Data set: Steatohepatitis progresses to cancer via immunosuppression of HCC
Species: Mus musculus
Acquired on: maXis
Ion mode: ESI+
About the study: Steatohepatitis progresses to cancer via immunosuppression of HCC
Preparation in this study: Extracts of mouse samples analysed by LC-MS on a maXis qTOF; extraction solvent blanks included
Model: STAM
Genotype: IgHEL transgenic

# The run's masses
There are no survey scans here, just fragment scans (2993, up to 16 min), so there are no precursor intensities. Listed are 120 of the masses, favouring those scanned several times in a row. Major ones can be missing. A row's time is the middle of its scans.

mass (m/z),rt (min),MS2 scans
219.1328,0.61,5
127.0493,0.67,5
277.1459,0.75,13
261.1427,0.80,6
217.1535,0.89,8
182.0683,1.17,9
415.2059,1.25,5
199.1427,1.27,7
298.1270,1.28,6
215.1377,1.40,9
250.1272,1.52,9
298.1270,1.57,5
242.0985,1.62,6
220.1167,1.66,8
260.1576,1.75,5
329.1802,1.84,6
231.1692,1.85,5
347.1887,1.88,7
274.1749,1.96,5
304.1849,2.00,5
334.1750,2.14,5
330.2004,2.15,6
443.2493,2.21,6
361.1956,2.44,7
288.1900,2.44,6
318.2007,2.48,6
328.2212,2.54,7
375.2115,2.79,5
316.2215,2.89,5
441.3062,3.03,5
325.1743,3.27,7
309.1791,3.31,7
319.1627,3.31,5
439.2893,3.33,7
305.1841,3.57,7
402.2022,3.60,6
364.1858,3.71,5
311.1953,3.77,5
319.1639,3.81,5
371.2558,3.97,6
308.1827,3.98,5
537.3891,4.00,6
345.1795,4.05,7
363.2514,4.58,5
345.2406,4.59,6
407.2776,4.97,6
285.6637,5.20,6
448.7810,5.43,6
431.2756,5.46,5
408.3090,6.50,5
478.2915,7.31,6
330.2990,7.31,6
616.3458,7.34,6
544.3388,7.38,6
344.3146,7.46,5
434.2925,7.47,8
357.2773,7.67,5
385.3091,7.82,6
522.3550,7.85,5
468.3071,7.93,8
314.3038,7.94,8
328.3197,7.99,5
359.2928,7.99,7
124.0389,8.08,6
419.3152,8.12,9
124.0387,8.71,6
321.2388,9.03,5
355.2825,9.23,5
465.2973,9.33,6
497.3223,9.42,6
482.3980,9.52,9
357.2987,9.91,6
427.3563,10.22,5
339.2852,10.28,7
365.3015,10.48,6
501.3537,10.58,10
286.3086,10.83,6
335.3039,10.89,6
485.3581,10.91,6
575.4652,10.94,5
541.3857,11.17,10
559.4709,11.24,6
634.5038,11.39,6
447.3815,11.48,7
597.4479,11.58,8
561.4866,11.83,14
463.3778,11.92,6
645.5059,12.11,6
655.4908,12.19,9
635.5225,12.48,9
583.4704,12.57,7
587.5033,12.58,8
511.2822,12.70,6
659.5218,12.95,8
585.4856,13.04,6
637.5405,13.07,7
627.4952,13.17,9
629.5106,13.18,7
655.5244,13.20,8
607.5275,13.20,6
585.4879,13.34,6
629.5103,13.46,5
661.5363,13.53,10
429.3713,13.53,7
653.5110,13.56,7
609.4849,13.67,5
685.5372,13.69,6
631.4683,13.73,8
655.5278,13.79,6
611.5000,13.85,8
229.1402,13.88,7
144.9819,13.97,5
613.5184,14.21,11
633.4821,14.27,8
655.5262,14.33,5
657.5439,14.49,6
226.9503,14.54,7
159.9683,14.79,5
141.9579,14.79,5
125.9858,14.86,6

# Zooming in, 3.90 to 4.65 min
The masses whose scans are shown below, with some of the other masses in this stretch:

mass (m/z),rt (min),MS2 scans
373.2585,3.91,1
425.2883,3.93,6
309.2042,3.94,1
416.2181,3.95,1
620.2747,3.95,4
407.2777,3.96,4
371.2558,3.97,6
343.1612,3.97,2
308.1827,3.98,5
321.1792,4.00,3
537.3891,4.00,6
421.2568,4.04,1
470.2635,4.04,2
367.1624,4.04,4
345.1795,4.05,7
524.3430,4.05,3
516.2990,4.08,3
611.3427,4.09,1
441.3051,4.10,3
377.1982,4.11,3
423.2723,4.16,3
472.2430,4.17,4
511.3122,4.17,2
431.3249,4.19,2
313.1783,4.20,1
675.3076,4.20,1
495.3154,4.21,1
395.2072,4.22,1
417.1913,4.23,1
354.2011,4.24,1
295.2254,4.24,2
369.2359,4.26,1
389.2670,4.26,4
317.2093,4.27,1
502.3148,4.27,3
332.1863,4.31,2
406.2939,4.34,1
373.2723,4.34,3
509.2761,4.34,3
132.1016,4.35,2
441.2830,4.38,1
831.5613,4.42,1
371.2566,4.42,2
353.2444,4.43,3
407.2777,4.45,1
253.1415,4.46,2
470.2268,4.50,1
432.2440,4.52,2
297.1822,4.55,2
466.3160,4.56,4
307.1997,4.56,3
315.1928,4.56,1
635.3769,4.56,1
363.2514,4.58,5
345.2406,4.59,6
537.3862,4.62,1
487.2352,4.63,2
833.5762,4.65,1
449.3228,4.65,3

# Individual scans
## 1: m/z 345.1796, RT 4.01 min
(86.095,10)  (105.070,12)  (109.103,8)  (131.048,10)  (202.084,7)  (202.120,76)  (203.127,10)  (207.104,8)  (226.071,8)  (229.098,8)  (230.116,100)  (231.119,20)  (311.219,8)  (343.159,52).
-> Ion C19H25N2O4+, likely [M+H]+ of C19H24N2O4; structure open.
Assigned peaks: 230.116 = C14H16NO2+ | 229.098 = C13H13N2O2+ | 202.120 = C13H16NO+ | 202.084 = C12H12NO2+ | 131.048 = C9H7O+ | 105.070 = C8H9+ | 86.095 = C5H12N+

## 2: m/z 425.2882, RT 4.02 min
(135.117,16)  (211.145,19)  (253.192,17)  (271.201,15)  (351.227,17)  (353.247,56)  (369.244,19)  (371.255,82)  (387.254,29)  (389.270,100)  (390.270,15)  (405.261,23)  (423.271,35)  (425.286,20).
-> Ion C24H41O6+, likely [M+H]+ of C24H40O6; structure open. Likely class: Steroids and steroid derivatives.
Assigned peaks: 425.286 = C24H41O6+ precursor | 389.270 = C24H37O4+ loss of 2 H2O | 371.255 = C24H35O3+ loss of 3 H2O | 353.247 = C24H33O2+ | 135.117 = C10H15+

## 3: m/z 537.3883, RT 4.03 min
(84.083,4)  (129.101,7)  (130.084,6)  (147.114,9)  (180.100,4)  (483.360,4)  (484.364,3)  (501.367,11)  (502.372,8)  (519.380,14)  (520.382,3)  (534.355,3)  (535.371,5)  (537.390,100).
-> Ion C30H53N2O6+, likely [M+H]+ of C30H52N2O6; structure open. Likely class: Steroids and steroid derivatives.
Assigned peaks: 537.390 = C30H53N2O6+ precursor | 519.380 = C30H51N2O5+ loss of H2O | 501.367 = C30H49N2O4+ loss of 2 H2O | 483.360 = C30H47N2O3+ loss of 3 H2O | 180.100 = C10H14NO2+ | 130.084 = C6H12NO2+ | 129.101 = C6H13N2O+

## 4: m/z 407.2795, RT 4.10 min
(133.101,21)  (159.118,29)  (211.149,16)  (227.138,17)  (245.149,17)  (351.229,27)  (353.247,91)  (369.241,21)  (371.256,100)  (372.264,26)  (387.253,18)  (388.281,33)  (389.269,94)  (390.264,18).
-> Comes out with scan 2, and the two masses fit one molecule, C24H40O6, as [M+H]+ there and [M+H-H2O]+ here. The ion is then C24H39O5+.
Possible structures (probability): 7-Ketodeoxycholic acid, CC(CCC(=O)O)C1CCC2C3C(=O)CC4CC(O)CCC4(C)C3CC(O)C12C as [M+H]+: 4% | CC(CCC(=O)O)C1CCC2C3C(O)C(O)C4CC(O)CCC4(C)C3CC(O)C12C as [M+H-H2O]+: 3% | 3alpha,12beta-Dihydroxy-11-oxo-5beta-cholan-24-oic Acid, CC(CCC(=O)O)C1CCC2C3CCC4CC(O)CCC4(C)C3C(=O)C(O)C12C as [M+H]+: 3% | other: 90%
Assigned peaks: 389.269 = C24H37O4+ loss of H2O | 371.256 = C24H35O3+ loss of 2 H2O | 353.247 = C24H33O2+ loss of 3 H2O | 211.149 = C16H19+ | 133.101 = C10H13+

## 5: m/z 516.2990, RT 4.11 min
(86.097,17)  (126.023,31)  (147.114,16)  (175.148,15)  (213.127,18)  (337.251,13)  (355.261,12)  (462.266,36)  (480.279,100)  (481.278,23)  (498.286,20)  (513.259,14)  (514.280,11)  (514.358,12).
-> Composition C26H46NO7S+; not identified further. Likely class: Steroids and steroid derivatives.
Possible structures for C26H45NO7S [M+H]+ (probability): taurohyocholic acid, CC(CCC(=O)NCCS(=O)(=O)O)C1CCC2C3C(O)C(O)C4CC(O)CCC4(C)C3CCC12C: 6% | CC(CCC(=O)NCCS(=O)(=O)O)C1CCC2C3(O)CCC4CC(O)CCC4(C)C3CC(O)C12C: 4% | other: 90%
Assigned peaks: 498.286 = C26H44NO6S+ loss of H2O | 480.279 = C26H42NO5S+ loss of 2 H2O | 462.266 = C26H40NO4S+ loss of 3 H2O | 355.261 = C24H35O2+ | 337.251 = C24H33O+ | 213.127 = C15H17O+ | 175.148 = C13H19+ | 86.097 = C5H12N+

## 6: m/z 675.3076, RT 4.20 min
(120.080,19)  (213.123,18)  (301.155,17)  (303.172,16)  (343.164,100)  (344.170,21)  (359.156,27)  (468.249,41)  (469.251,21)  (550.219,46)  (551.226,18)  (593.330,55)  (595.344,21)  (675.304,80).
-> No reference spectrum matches. Formula: undetermined. By mass alone: 120.080 C8H10N+.

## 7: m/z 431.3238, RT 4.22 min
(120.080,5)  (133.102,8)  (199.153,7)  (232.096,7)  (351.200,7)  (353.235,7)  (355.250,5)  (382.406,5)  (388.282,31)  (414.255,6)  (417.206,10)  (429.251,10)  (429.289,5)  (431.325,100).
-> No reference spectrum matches. Formula: undetermined. By mass alone: 120.080 C8H10N+.

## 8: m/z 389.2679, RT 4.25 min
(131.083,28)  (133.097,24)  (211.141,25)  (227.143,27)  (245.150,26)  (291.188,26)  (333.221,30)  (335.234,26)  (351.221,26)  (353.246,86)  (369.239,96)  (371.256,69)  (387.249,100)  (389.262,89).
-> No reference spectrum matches. Formula: undetermined. Mass differences fit H2O to 371.256, 2 H2O to 353.246, 3 H2O to 335.234.

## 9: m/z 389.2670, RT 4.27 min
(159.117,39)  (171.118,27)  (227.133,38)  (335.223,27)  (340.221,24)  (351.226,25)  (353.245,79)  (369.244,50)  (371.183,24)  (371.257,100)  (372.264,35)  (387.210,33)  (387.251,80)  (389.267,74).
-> Composition C24H37O4+; not identified further.

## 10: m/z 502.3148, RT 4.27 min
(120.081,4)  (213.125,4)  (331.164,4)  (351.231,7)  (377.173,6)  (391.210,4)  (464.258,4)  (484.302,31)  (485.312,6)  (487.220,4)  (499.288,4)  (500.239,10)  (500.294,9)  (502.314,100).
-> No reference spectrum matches. Formula: undetermined. Mass differences fit H2O to 484.302. By mass alone: 120.081 C8H10N+.

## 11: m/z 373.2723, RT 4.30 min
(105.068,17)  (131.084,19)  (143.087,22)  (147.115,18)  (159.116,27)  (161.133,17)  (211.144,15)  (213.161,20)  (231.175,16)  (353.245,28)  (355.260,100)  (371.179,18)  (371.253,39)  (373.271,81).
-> [M+H-2H2O]+ of C24H40O5; a weak lead is cholic acid, CC(CCC(=O)O)C1CCC2C3C(O)CC4CC(O)CCC4(C)C3CC(O)C12C or something close to it.

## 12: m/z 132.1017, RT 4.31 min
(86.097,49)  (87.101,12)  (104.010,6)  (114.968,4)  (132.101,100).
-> Ion C6H14NO2+, likely [M+H]+ of C6H13NO2; structure open. Likely class: Carboxylic acids and derivatives.
Possible structures for C6H13NO2 [M+H]+ (probability): Leucine, CC(C)CC(N)C(=O)O: 34% | other: 66%
Assigned peaks: 132.101 = C6H14NO2+ precursor | 86.097 = C5H12N+ loss of CH2O2

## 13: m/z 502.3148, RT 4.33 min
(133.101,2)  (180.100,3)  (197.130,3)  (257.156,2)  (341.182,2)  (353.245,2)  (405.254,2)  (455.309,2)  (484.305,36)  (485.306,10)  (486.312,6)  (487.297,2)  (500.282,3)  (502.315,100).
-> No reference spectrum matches. Formula: undetermined. Mass differences fit H2O to 484.305. By mass alone: 133.101 C10H13+.

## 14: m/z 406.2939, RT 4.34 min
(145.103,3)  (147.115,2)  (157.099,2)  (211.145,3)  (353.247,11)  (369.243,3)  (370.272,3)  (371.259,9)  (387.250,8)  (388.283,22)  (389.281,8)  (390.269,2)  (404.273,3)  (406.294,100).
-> Composition C24H40NO4+; not identified further.
Possible structures (probability): 3,7-Diketocholanic acid, CC(CCC(=O)O)C1CCC2C3C(=O)CC4CC(=O)CCC4(C)C3CCC12C as [M+NH4]+: 14% | CC(CCC(=O)O)C1CCC2C3C(O)CC4CC(N)CCC4(C)C3CC(=O)C12C as [M+H]+: 11% | CC(CCC(=O)O)C1CCC2C3NC(=O)CC4CC(O)CCC4(C)C3CCC12C as [M+H]+: 8% | CC(CCC(=O)O)C1CC(=O)C2C3CCC4CC(=O)CCC4(C)C3CCC12C as [M+NH4]+: 4% | other: 63%
Assigned peaks: 406.294 = C24H40NO4+ precursor | 388.283 = C24H38NO3+ loss of H2O | 371.259 = C24H35O3+ loss of H2O + NH3 | 370.272 = C24H36NO2+ loss of 2 H2O | 353.247 = C24H33O2+ loss of 2 H2O + NH3 | 147.115 = C11H15+

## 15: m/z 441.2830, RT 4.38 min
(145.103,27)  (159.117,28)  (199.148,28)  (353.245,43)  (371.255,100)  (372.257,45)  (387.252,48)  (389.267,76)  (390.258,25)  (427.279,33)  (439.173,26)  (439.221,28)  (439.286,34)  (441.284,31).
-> Tentative composition C24H41O7+.

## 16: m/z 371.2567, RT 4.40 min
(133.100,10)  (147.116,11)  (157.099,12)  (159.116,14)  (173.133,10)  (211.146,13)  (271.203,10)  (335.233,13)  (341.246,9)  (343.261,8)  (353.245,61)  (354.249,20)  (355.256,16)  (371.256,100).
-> Composition C24H35O3+; not identified further. Likely class: Steroids and steroid derivatives. May be an in-source fragment.
Assigned peaks: 371.256 = C24H35O3+ precursor | 353.245 = C24H33O2+ loss of H2O | 343.261 = C23H35O2+ loss of CO | 341.246 = C23H33O2+ loss of CH2O | 335.233 = C24H31O+ loss of 2 H2O | 271.203 = C19H27O+ | 211.146 = C16H19+ | 173.133 = C13H17+ | 159.116 = C12H15+ | 147.116 = C11H15+ | 133.100 = C10H13+

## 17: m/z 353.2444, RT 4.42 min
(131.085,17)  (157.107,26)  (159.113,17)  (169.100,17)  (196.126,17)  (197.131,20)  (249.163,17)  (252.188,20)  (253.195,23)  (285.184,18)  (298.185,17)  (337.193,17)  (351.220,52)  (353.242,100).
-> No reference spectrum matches. Formula: undetermined. By mass alone: 169.100 C13H13+, 131.085 C10H11+.

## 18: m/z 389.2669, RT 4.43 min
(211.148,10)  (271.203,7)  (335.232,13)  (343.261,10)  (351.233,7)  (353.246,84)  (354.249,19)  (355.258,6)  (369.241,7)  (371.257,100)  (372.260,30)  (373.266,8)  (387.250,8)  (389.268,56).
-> Composition C24H37O4+; not identified further. Likely class: Steroids and steroid derivatives.
Assigned peaks: 389.268 = C24H37O4+ precursor | 371.257 = C24H35O3+ loss of H2O | 353.246 = C24H33O2+ loss of 2 H2O | 343.261 = C23H35O2+ loss of CH2O2 | 271.203 = C19H27O+ | 211.148 = C16H19+

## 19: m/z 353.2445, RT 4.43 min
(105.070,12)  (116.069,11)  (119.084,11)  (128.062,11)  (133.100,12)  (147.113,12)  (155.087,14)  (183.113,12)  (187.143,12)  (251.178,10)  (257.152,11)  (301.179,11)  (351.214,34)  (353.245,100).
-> Composition C24H33O2+; not identified further. This scan alone may not settle the call.

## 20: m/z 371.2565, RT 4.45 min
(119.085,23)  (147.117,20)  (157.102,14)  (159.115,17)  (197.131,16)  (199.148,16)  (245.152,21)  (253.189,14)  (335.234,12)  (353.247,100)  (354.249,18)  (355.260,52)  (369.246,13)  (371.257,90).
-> Composition C24H35O3+; not identified further. Likely class: Steroids and steroid derivatives. May be an in-source fragment.
Assigned peaks: 371.257 = C24H35O3+ precursor | 353.247 = C24H33O2+ loss of H2O | 335.234 = C24H31O+ loss of 2 H2O | 245.152 = C16H21O2+ | 199.148 = C15H19+ | 197.131 = C15H17+ | 159.115 = C12H15+ | 147.117 = C11H15+ | 119.085 = C9H11+

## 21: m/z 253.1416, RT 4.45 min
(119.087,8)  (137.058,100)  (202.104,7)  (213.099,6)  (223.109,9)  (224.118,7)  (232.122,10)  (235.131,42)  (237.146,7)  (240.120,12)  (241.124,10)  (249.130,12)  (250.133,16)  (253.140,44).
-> Tentative composition C14H21O4+. This scan alone may not settle the call.
Assigned peaks: 235.131 = C14H19O3+ loss of H2O | 137.058 = C8H9O2+

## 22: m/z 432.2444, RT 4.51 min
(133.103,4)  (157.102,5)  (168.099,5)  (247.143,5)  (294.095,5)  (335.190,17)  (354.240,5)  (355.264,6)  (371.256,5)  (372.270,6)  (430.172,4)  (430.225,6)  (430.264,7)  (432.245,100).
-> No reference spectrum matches. Formula: undetermined. By mass alone: 157.102 C12H13+.

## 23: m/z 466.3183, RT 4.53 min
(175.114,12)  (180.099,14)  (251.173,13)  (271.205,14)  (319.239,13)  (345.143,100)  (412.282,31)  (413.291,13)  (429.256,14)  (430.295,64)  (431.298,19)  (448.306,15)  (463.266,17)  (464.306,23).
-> Composition C26H44NO6+; not identified further. This scan alone may not settle the call.
Assigned peaks: 448.306 = C26H42NO5+ loss of H2O | 430.295 = C26H40NO4+ loss of 2 H2O | 412.282 = C26H38NO3+ loss of 3 H2O | 319.239 = C24H31+ | 271.205 = C19H27O+

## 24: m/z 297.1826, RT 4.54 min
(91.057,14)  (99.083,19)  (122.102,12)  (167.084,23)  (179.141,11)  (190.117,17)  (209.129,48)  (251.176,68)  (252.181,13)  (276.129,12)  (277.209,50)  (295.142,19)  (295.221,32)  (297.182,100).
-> Tentative composition C20H25O2+. This scan alone may not settle the call. Some main peaks are unassigned, so the spectrum may be mixed.

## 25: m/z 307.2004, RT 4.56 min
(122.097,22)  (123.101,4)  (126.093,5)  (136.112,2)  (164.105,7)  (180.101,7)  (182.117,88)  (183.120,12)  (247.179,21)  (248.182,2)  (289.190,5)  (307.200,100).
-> Tentative composition C17H27N2O3+.
Assigned peaks: 307.200 = C17H27N2O3+ precursor | 289.190 = C17H25N2O2+ loss of H2O | 247.179 = C15H23N2O+ loss of C2H4O2 | 182.117 = C10H16NO2+ | 180.101 = C10H14NO2+ | 164.105 = C10H14NO+ | 122.097 = C8H12N+

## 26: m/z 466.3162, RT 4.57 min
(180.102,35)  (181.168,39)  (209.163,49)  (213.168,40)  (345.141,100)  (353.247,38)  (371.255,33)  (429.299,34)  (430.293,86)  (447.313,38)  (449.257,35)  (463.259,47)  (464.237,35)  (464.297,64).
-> Composition C26H44NO6+; not identified further. This scan alone may not settle the call. Some main peaks are unassigned, so the spectrum may be mixed.

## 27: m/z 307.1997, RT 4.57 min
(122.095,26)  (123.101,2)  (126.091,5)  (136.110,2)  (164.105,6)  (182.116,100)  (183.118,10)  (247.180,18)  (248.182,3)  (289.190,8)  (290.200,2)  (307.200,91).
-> Tentative composition C17H27N2O3+.
Assigned peaks: 307.200 = C17H27N2O3+ precursor | 289.190 = C17H25N2O2+ loss of H2O | 247.180 = C15H23N2O+ loss of C2H4O2 | 182.116 = C10H16NO2+ | 126.091 = C7H12NO+ | 122.095 = C8H12N+

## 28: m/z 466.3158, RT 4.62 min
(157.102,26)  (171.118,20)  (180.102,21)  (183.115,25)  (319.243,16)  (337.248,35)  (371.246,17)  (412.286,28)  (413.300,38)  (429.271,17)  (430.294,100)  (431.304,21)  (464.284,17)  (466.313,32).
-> glycocholic acid, CC(CCC(=O)NCC(=O)O)C1CCC2C3C(O)CC4CC(O)CCC4(C)C3CC(O)C12C or a close isomer (C26H43NO6, [M+H]+). Likely class: Steroids and steroid derivatives.
Possible structures for C26H43NO6 [M+H]+ (probability): glycocholic acid, CC(CCC(=O)NCC(=O)O)C1CCC2C3C(O)CC4CC(O)CCC4(C)C3CC(O)C12C: 27% | glycohyocholic acid, CC(CCC(=O)NCC(=O)O)C1CCC2C3C(O)C(O)C4CC(O)CCC4(C)C3CCC12C: 13% | CC(CCC(=O)NCC(=O)O)C1CCC2C3(O)CCC4CC(O)CCC4(C)C3CC(O)C12C: 11% | CC(CCC(=O)O)C1CCC2C3C(O)CC4CC(O)CC(C(=O)CN)C4(C)C3CC(O)C12C: 5% | CC(CCC(=O)NCC(=O)O)C1CCC2C3CC(O)C4CC(O)CCC4(C)C3CC(O)C12C: 5% | other: 39%
Assigned peaks: 466.313 = C26H44NO6+ precursor | 430.294 = C26H40NO4+ loss of 2 H2O | 412.286 = C26H38NO3+ loss of 3 H2O | 319.243 = C24H31+ | 183.115 = C14H15+ | 180.102 = C10H14NO2+

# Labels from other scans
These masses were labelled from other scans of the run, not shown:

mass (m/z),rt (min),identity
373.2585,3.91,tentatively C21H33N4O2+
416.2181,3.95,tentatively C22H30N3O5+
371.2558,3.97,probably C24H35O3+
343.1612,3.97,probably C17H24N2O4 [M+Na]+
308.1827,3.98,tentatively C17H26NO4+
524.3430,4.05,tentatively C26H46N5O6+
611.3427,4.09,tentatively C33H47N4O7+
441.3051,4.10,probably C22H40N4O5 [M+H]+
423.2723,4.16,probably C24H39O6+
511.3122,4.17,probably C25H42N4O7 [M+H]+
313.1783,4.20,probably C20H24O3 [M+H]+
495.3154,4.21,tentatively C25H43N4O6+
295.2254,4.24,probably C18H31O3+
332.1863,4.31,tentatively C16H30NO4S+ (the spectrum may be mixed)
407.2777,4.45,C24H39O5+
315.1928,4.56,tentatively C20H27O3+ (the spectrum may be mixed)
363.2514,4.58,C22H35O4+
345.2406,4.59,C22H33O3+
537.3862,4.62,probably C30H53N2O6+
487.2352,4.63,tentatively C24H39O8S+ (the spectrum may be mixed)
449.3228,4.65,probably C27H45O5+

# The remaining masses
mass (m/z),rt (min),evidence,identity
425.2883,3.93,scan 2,probably C24H40O6 [M+H]+
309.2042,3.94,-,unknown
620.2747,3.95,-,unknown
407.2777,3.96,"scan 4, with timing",probably [M+H-H2O]+ of the molecule that gives 425.2883 (C24H40O6)
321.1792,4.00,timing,probably [M+H]+ of the molecule that gives 343.1612 (C17H24N2O4)
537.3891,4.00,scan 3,probably C30H52N2O6 [M+H]+
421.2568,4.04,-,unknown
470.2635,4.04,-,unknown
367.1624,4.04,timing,probably [M+Na]+ of the molecule that gives 345.1795 (C19H24N2O4)
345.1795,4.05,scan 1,probably C19H24N2O4 [M+H]+
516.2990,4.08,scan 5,C26H46NO7S+
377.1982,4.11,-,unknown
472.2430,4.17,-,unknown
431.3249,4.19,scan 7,unknown
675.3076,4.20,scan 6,unknown
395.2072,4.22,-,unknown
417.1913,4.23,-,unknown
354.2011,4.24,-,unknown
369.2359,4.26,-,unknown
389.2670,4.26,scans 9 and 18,probably C24H37O4+
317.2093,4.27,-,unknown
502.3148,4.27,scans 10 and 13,unknown
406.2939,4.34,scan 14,C24H40NO4+
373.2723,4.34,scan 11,"tentatively cholic acid or an isomer, C24H40O5 [M+H-2H2O]+"
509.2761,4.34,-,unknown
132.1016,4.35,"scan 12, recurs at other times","probably C6H13NO2 [M+H]+ (perhaps background, or a peak's tail)"
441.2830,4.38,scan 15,tentatively C24H41O7+
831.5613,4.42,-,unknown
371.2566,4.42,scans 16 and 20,C24H35O3+
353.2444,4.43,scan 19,probably C24H33O2+
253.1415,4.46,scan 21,tentatively C14H21O4+
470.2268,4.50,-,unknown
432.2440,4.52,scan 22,unknown
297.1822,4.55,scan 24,tentatively C20H25O2+ (the spectrum may be mixed)
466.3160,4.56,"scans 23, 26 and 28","glycocholic acid or an isomer, C26H43NO6 [M+H]+"
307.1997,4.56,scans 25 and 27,tentatively C17H27N2O3+
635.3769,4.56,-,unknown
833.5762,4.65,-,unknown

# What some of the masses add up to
- At 3.93 min, 2 masses probably come from one molecule, C24H40O6: 425.2883 [M+H]+ and 407.2777 [M+H-H2O]+.
- At 3.97 min, 2 masses probably come from one molecule, C17H24N2O4: 343.1612 [M+Na]+ and 321.1792 [M+H]+.
- At 4.05 min, 2 masses probably come from one molecule, C19H24N2O4: 345.1795 [M+H]+ and 367.1624 [M+Na]+.